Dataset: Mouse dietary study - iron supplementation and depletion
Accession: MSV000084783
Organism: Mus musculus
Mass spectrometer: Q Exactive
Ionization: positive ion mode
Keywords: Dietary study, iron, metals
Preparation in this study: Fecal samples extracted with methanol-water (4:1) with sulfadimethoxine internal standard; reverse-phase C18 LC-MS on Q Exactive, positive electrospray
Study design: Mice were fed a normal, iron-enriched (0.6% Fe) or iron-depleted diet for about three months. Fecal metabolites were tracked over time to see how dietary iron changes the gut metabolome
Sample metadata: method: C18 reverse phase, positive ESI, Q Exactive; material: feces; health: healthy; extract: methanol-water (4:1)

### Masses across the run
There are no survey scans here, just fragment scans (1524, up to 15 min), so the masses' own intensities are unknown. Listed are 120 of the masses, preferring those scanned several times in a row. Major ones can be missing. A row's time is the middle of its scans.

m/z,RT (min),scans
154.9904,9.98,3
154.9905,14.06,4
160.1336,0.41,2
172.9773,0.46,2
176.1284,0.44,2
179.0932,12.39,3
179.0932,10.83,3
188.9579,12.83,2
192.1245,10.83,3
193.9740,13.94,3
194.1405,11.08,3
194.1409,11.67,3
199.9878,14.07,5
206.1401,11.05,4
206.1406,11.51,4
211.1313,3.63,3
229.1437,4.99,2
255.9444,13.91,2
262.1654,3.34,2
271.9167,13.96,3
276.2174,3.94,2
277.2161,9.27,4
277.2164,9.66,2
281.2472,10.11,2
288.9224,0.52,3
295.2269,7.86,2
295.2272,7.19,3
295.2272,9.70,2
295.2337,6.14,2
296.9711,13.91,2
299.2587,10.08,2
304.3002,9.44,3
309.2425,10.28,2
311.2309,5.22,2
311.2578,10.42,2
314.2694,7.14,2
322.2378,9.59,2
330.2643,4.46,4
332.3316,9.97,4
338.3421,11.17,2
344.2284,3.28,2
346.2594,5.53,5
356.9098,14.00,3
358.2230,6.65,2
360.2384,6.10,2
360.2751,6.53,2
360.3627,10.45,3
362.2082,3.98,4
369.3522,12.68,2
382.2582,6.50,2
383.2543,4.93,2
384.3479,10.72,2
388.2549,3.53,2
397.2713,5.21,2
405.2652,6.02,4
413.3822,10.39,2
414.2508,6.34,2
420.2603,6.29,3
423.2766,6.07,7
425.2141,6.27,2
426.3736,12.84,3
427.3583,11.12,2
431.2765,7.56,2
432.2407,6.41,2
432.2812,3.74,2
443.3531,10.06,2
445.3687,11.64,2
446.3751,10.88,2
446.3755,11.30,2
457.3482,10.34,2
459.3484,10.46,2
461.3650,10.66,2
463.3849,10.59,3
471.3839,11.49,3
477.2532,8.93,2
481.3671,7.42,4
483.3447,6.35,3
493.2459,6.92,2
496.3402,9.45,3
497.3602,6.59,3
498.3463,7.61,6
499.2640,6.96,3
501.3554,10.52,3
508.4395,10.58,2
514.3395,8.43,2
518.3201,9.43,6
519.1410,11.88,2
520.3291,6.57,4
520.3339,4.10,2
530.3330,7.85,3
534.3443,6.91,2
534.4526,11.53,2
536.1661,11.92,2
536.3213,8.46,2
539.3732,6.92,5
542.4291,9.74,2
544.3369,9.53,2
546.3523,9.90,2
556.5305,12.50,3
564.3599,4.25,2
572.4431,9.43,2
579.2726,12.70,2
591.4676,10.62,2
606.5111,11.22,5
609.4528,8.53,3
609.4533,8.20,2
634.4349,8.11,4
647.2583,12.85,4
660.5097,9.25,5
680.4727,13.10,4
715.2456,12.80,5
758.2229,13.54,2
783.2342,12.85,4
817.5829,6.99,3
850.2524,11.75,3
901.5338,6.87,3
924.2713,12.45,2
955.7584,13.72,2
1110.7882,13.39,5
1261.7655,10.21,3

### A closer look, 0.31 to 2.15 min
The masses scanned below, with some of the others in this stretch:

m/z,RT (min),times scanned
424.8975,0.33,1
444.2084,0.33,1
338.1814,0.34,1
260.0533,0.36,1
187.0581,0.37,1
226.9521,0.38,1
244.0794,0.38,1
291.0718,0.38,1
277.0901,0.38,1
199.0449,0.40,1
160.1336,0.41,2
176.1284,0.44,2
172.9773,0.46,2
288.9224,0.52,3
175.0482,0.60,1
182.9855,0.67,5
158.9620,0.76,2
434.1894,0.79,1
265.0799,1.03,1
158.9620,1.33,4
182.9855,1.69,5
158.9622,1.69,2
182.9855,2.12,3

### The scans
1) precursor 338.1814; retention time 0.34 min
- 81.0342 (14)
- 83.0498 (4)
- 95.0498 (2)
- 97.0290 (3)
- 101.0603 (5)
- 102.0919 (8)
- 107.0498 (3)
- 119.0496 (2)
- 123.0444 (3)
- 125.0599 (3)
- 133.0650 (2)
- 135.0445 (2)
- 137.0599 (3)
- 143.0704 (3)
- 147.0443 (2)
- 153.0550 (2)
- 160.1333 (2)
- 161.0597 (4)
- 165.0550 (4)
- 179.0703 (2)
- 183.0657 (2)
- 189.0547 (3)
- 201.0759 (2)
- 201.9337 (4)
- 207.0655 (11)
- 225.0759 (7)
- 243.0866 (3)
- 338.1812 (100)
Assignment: Low-mass fragments fit 123.0444 C7H7O2+, 107.0498 C7H7O+, 102.0919 C5H12NO+, 101.0603 C5H9O2+, 97.0290 C5H5O2+, 95.0498 C6H7O+, 83.0498 C5H7O+, 81.0342 C5H5O+. Formula: undetermined. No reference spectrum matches.

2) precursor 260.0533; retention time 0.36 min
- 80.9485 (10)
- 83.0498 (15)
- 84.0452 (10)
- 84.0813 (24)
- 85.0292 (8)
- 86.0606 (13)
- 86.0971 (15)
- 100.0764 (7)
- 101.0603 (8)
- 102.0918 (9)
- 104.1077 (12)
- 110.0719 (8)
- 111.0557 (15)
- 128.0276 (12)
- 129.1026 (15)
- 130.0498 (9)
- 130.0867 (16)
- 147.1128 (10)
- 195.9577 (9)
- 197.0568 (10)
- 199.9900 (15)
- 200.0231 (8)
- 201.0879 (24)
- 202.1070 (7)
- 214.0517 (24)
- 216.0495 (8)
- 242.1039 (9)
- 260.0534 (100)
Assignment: Low-mass fragments fit 130.0498 C5H8NO3+, 111.0557 C5H7N2O+, 110.0719 C5H8N3+, 104.1077 C5H14NO+, 102.0918 C5H12NO+, 101.0603 C5H9O2+, 100.0764 C5H10NO+, 86.0606 C4H8NO+, 85.0292 C4H5O2+, 84.0452 C4H6NO+, 83.0498 C5H7O+. Formula: undetermined. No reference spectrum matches.

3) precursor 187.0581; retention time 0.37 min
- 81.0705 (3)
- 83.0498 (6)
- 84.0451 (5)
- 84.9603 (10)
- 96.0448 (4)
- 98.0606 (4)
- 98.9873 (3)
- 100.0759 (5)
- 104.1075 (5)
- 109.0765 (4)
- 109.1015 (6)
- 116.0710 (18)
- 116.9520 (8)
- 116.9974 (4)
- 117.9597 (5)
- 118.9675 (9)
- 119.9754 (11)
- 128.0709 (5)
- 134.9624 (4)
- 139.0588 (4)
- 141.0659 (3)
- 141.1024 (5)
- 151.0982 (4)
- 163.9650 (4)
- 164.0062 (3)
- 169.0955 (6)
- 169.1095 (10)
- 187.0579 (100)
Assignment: Ion formula probably C6H12NaO5+. A better scan would help confirm this.

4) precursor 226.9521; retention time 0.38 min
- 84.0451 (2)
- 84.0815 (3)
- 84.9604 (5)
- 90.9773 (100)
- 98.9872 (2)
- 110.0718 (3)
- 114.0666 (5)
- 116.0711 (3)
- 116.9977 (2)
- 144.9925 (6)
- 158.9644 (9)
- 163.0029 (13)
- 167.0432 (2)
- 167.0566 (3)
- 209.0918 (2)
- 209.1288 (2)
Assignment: Likely salt cluster ion. Confidence 0.80.

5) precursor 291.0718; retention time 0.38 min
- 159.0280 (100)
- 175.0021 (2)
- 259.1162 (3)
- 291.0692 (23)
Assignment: [M+Na]+ of C10H12N4O5, probably Inosine, O=c1nc[nH]c2c1ncn2C1OC(CO)C(O)C1O. Confidence 0.78.
Structure candidates for C10H12N4O5 [M+Na]+, most likely first:
  0.78 Inosine, O=c1nc[nH]c2c1ncn2C1OC(CO)C(O)C1O
  0.04 O=C1N=CN=C2C1C=NN2C1OC(CO)C(O)C1O
  0.18 none of these
Peak formulas, by exact mass:
  159.0280 C5H4N4NaO+
  291.0692 precursor

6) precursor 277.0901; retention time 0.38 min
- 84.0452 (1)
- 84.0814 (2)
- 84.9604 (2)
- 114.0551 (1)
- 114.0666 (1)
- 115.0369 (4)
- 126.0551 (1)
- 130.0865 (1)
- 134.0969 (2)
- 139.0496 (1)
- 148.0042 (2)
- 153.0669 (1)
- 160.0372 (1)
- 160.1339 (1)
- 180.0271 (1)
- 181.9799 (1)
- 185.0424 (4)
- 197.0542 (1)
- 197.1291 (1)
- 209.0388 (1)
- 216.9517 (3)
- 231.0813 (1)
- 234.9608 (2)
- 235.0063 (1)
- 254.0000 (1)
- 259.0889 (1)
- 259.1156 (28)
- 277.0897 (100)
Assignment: Composition C9H18NaO8+; not identified further. A better scan would help confirm this.

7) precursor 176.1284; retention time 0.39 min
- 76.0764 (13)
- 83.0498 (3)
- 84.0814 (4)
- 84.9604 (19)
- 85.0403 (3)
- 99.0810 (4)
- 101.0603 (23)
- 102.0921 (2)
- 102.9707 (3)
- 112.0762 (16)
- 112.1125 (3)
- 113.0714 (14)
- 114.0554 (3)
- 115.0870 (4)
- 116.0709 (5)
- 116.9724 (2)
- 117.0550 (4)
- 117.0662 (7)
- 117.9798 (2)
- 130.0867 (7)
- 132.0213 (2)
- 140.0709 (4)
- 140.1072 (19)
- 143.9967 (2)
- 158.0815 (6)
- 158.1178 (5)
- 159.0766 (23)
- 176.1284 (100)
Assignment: C8H18NO3+; most likely C8H17NO3 as [M+H]+. No structure assigned. Confidence 0.96.
Structure candidates for C8H17NO3 [M+H]+, most likely first:
  0.15 5-(3-hydroxypropylamino)pentanoic acid, O=C(O)CCCCNCCCO
  0.85 none of these
Peak formulas, by exact mass:
  76.0764 C3H10NO+
  83.0498 C5H7O+
  84.0814 C5H10N+ loss of C3H8O3
  99.0810 C6H11O+ loss of C2H7NO2
  101.0603 C5H9O2+ loss of C3H9NO
  102.0921 C5H12NO+ loss of C3H6O2
  112.0762 C6H10NO+
  112.1125 C7H14N+ loss of CH2O2 + H2O
  114.0554 C5H8NO2+
  116.0709 C5H10NO2+ loss of C3H8O
  117.0550 C5H9O3+ loss of C3H9N
  130.0867 C6H12NO2+ loss of C2H6O
  140.1072 C8H14NO+ loss of 2 H2O
  158.1178 C8H16NO2+ loss of H2O
  176.1284 precursor

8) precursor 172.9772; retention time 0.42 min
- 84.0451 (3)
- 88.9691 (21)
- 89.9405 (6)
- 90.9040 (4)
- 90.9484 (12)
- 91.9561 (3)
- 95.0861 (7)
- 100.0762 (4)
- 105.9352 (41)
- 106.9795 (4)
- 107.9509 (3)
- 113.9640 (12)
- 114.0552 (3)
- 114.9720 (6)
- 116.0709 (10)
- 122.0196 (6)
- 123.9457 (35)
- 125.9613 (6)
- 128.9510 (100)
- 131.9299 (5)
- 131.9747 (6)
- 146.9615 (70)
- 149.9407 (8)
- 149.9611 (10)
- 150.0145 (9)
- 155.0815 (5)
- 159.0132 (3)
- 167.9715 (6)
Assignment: Likely inorganic or metal-containing ion. Confidence 0.80.

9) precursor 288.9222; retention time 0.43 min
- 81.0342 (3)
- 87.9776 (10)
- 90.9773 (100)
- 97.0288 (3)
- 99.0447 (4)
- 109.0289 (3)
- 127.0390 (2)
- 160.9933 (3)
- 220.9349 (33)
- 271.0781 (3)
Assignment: Likely inorganic or metal-containing ion. Confidence 0.80.

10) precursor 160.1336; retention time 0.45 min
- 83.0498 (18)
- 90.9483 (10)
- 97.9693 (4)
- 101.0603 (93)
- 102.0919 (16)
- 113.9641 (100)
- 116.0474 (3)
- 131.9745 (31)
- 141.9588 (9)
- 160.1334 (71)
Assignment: Ion formula probably C8H18NO2+.

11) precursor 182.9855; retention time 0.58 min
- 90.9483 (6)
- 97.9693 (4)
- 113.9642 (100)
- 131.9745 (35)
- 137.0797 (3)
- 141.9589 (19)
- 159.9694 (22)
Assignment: Likely inorganic or metal-containing ion. Confidence 0.80.

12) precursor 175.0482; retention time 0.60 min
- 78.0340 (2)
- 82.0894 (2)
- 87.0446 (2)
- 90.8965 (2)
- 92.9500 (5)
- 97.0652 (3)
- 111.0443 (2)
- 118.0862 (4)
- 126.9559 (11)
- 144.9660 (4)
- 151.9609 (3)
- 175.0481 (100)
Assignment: Composition C7H8N2NaO2+; not identified further. This ion alone may not settle the call.

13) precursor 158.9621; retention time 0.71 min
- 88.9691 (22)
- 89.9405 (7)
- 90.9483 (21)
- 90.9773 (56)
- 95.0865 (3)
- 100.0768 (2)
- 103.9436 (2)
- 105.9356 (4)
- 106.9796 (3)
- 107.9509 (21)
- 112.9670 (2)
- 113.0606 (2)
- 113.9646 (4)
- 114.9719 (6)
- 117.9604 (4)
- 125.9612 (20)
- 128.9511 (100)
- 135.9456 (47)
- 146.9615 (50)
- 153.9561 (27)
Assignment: Likely salt cluster ion. Confidence 0.80.

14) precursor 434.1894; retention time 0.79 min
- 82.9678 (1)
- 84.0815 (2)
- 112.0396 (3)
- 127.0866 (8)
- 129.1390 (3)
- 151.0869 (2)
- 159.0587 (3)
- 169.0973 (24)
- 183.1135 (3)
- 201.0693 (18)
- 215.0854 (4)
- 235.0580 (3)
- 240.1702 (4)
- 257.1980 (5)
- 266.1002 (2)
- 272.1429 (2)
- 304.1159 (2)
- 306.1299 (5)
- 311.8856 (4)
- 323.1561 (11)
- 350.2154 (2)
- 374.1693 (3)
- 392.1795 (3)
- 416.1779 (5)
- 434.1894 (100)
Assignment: C17H32N5O4S2+; most likely C17H31N5O4S2 as [M+H]+. No structure assigned. A better scan would help confirm this. Confidence 0.80.
Peak formulas, by exact mass:
  84.0815 C5H10N+
  112.0396 C5H6NO2+
  127.0866 C6H11N2O+
  129.1390 C7H17N2+
  151.0869 C8H11N2O+
  159.0587 C6H11N2OS+
  169.0973 C8H13N2O2+
  183.1135 C9H15N2O2+
  201.0693 C8H13N2O2S+
  215.0854 C9H15N2O2S+
  257.1980 C12H25N4O2+
  266.1002 C9H20N3O2S2+
  272.1429 C12H22N3O2S+
  304.1159 C12H22N3O2S2+
  323.1561 C15H23N4O2S+
  374.1693 C15H28N5O2S2+ loss of C2H4O2
  392.1795 C15H30N5O3S2+ loss of C2H2O
  434.1894 precursor

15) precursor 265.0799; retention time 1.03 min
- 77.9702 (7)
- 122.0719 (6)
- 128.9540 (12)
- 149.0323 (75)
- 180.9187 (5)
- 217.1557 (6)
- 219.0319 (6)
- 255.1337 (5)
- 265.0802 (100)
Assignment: [M+Na]+ of C10H14N2O5; best candidate, uncertain: Thymidine, Cc1cn(C2CC(O)C(CO)O2)c(=O)[nH]c1=O. A better scan would help confirm this. Confidence 0.63.
Structure candidates for C10H14N2O5 [M+Na]+, most likely first:
  0.63 Thymidine, Cc1cn(C2CC(O)C(CO)O2)c(=O)[nH]c1=O
  0.04 Cc1cn(C2OCC(O)C2CO)c(=O)nc1O
  0.33 none of these
Peak formulas, by exact mass:
  149.0323 C5H6N2NaO2+
  265.0802 precursor

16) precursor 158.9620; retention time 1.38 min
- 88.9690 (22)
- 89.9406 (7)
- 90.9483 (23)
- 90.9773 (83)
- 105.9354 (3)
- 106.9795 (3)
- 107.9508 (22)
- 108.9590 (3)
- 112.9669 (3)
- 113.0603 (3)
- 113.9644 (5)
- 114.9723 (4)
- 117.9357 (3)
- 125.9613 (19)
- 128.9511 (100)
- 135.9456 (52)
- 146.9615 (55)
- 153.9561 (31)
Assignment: Likely salt cluster ion. Confidence 0.80.

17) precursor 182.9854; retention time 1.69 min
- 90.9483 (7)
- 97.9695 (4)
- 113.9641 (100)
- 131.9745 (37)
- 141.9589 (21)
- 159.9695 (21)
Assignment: Likely inorganic or metal-containing ion. Confidence 0.80.

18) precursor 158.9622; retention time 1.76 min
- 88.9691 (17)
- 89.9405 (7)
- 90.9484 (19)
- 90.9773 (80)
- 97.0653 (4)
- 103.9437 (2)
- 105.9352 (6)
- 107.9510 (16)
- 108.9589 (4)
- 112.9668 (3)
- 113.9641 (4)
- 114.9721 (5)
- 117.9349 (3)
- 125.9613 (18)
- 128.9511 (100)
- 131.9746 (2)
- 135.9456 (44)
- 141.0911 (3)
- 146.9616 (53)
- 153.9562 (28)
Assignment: Likely salt cluster ion. Confidence 0.80.

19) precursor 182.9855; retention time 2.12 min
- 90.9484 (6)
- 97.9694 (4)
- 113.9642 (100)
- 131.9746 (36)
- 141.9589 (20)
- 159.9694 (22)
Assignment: Likely inorganic or metal-containing ion. Confidence 0.80.

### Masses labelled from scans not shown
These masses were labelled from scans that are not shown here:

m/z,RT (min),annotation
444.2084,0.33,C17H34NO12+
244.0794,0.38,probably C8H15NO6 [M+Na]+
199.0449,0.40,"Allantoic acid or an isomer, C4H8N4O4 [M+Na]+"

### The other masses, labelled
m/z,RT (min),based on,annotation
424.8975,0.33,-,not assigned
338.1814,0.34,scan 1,not assigned
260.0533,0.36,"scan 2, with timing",probably [M+K]+ of the molecule that gives 244.0794 (C8H15NO6)
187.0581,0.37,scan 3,tentatively C6H12NaO5+
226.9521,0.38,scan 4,probably a salt cluster ion
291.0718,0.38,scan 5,"likely Inosine, C10H12N4O5 [M+Na]+"
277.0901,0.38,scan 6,probably C9H18NaO8+
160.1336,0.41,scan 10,tentatively C8H18NO2+
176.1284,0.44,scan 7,probably C8H17NO3 [M+H]+
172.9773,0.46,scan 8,probably an inorganic or metal-containing ion
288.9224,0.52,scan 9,probably an inorganic or metal-containing ion
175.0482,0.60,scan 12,probably C7H8N2NaO2+
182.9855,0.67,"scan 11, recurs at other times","probably an inorganic or metal-containing ion (perhaps background, or a peak's tail)"
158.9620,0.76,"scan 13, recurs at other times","probably a salt cluster ion (perhaps background, or a peak's tail)"
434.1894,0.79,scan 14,probably C17H31N5O4S2 [M+H]+
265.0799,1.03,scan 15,"tentatively Thymidine, C10H14N2O5 [M+Na]+"
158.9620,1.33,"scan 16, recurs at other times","probably a salt cluster ion (perhaps background, or a peak's tail)"
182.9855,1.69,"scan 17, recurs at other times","probably an inorganic or metal-containing ion (perhaps background, or a peak's tail)"
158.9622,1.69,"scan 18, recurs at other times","probably a salt cluster ion (perhaps background, or a peak's tail)"
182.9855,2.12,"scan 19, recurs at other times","probably an inorganic or metal-containing ion (perhaps background, or a peak's tail)"

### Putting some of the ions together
- At 0.38 min, 2 masses probably come from one molecule, C8H15NO6: 244.0794 [M+Na]+ and 260.0533 [M+K]+.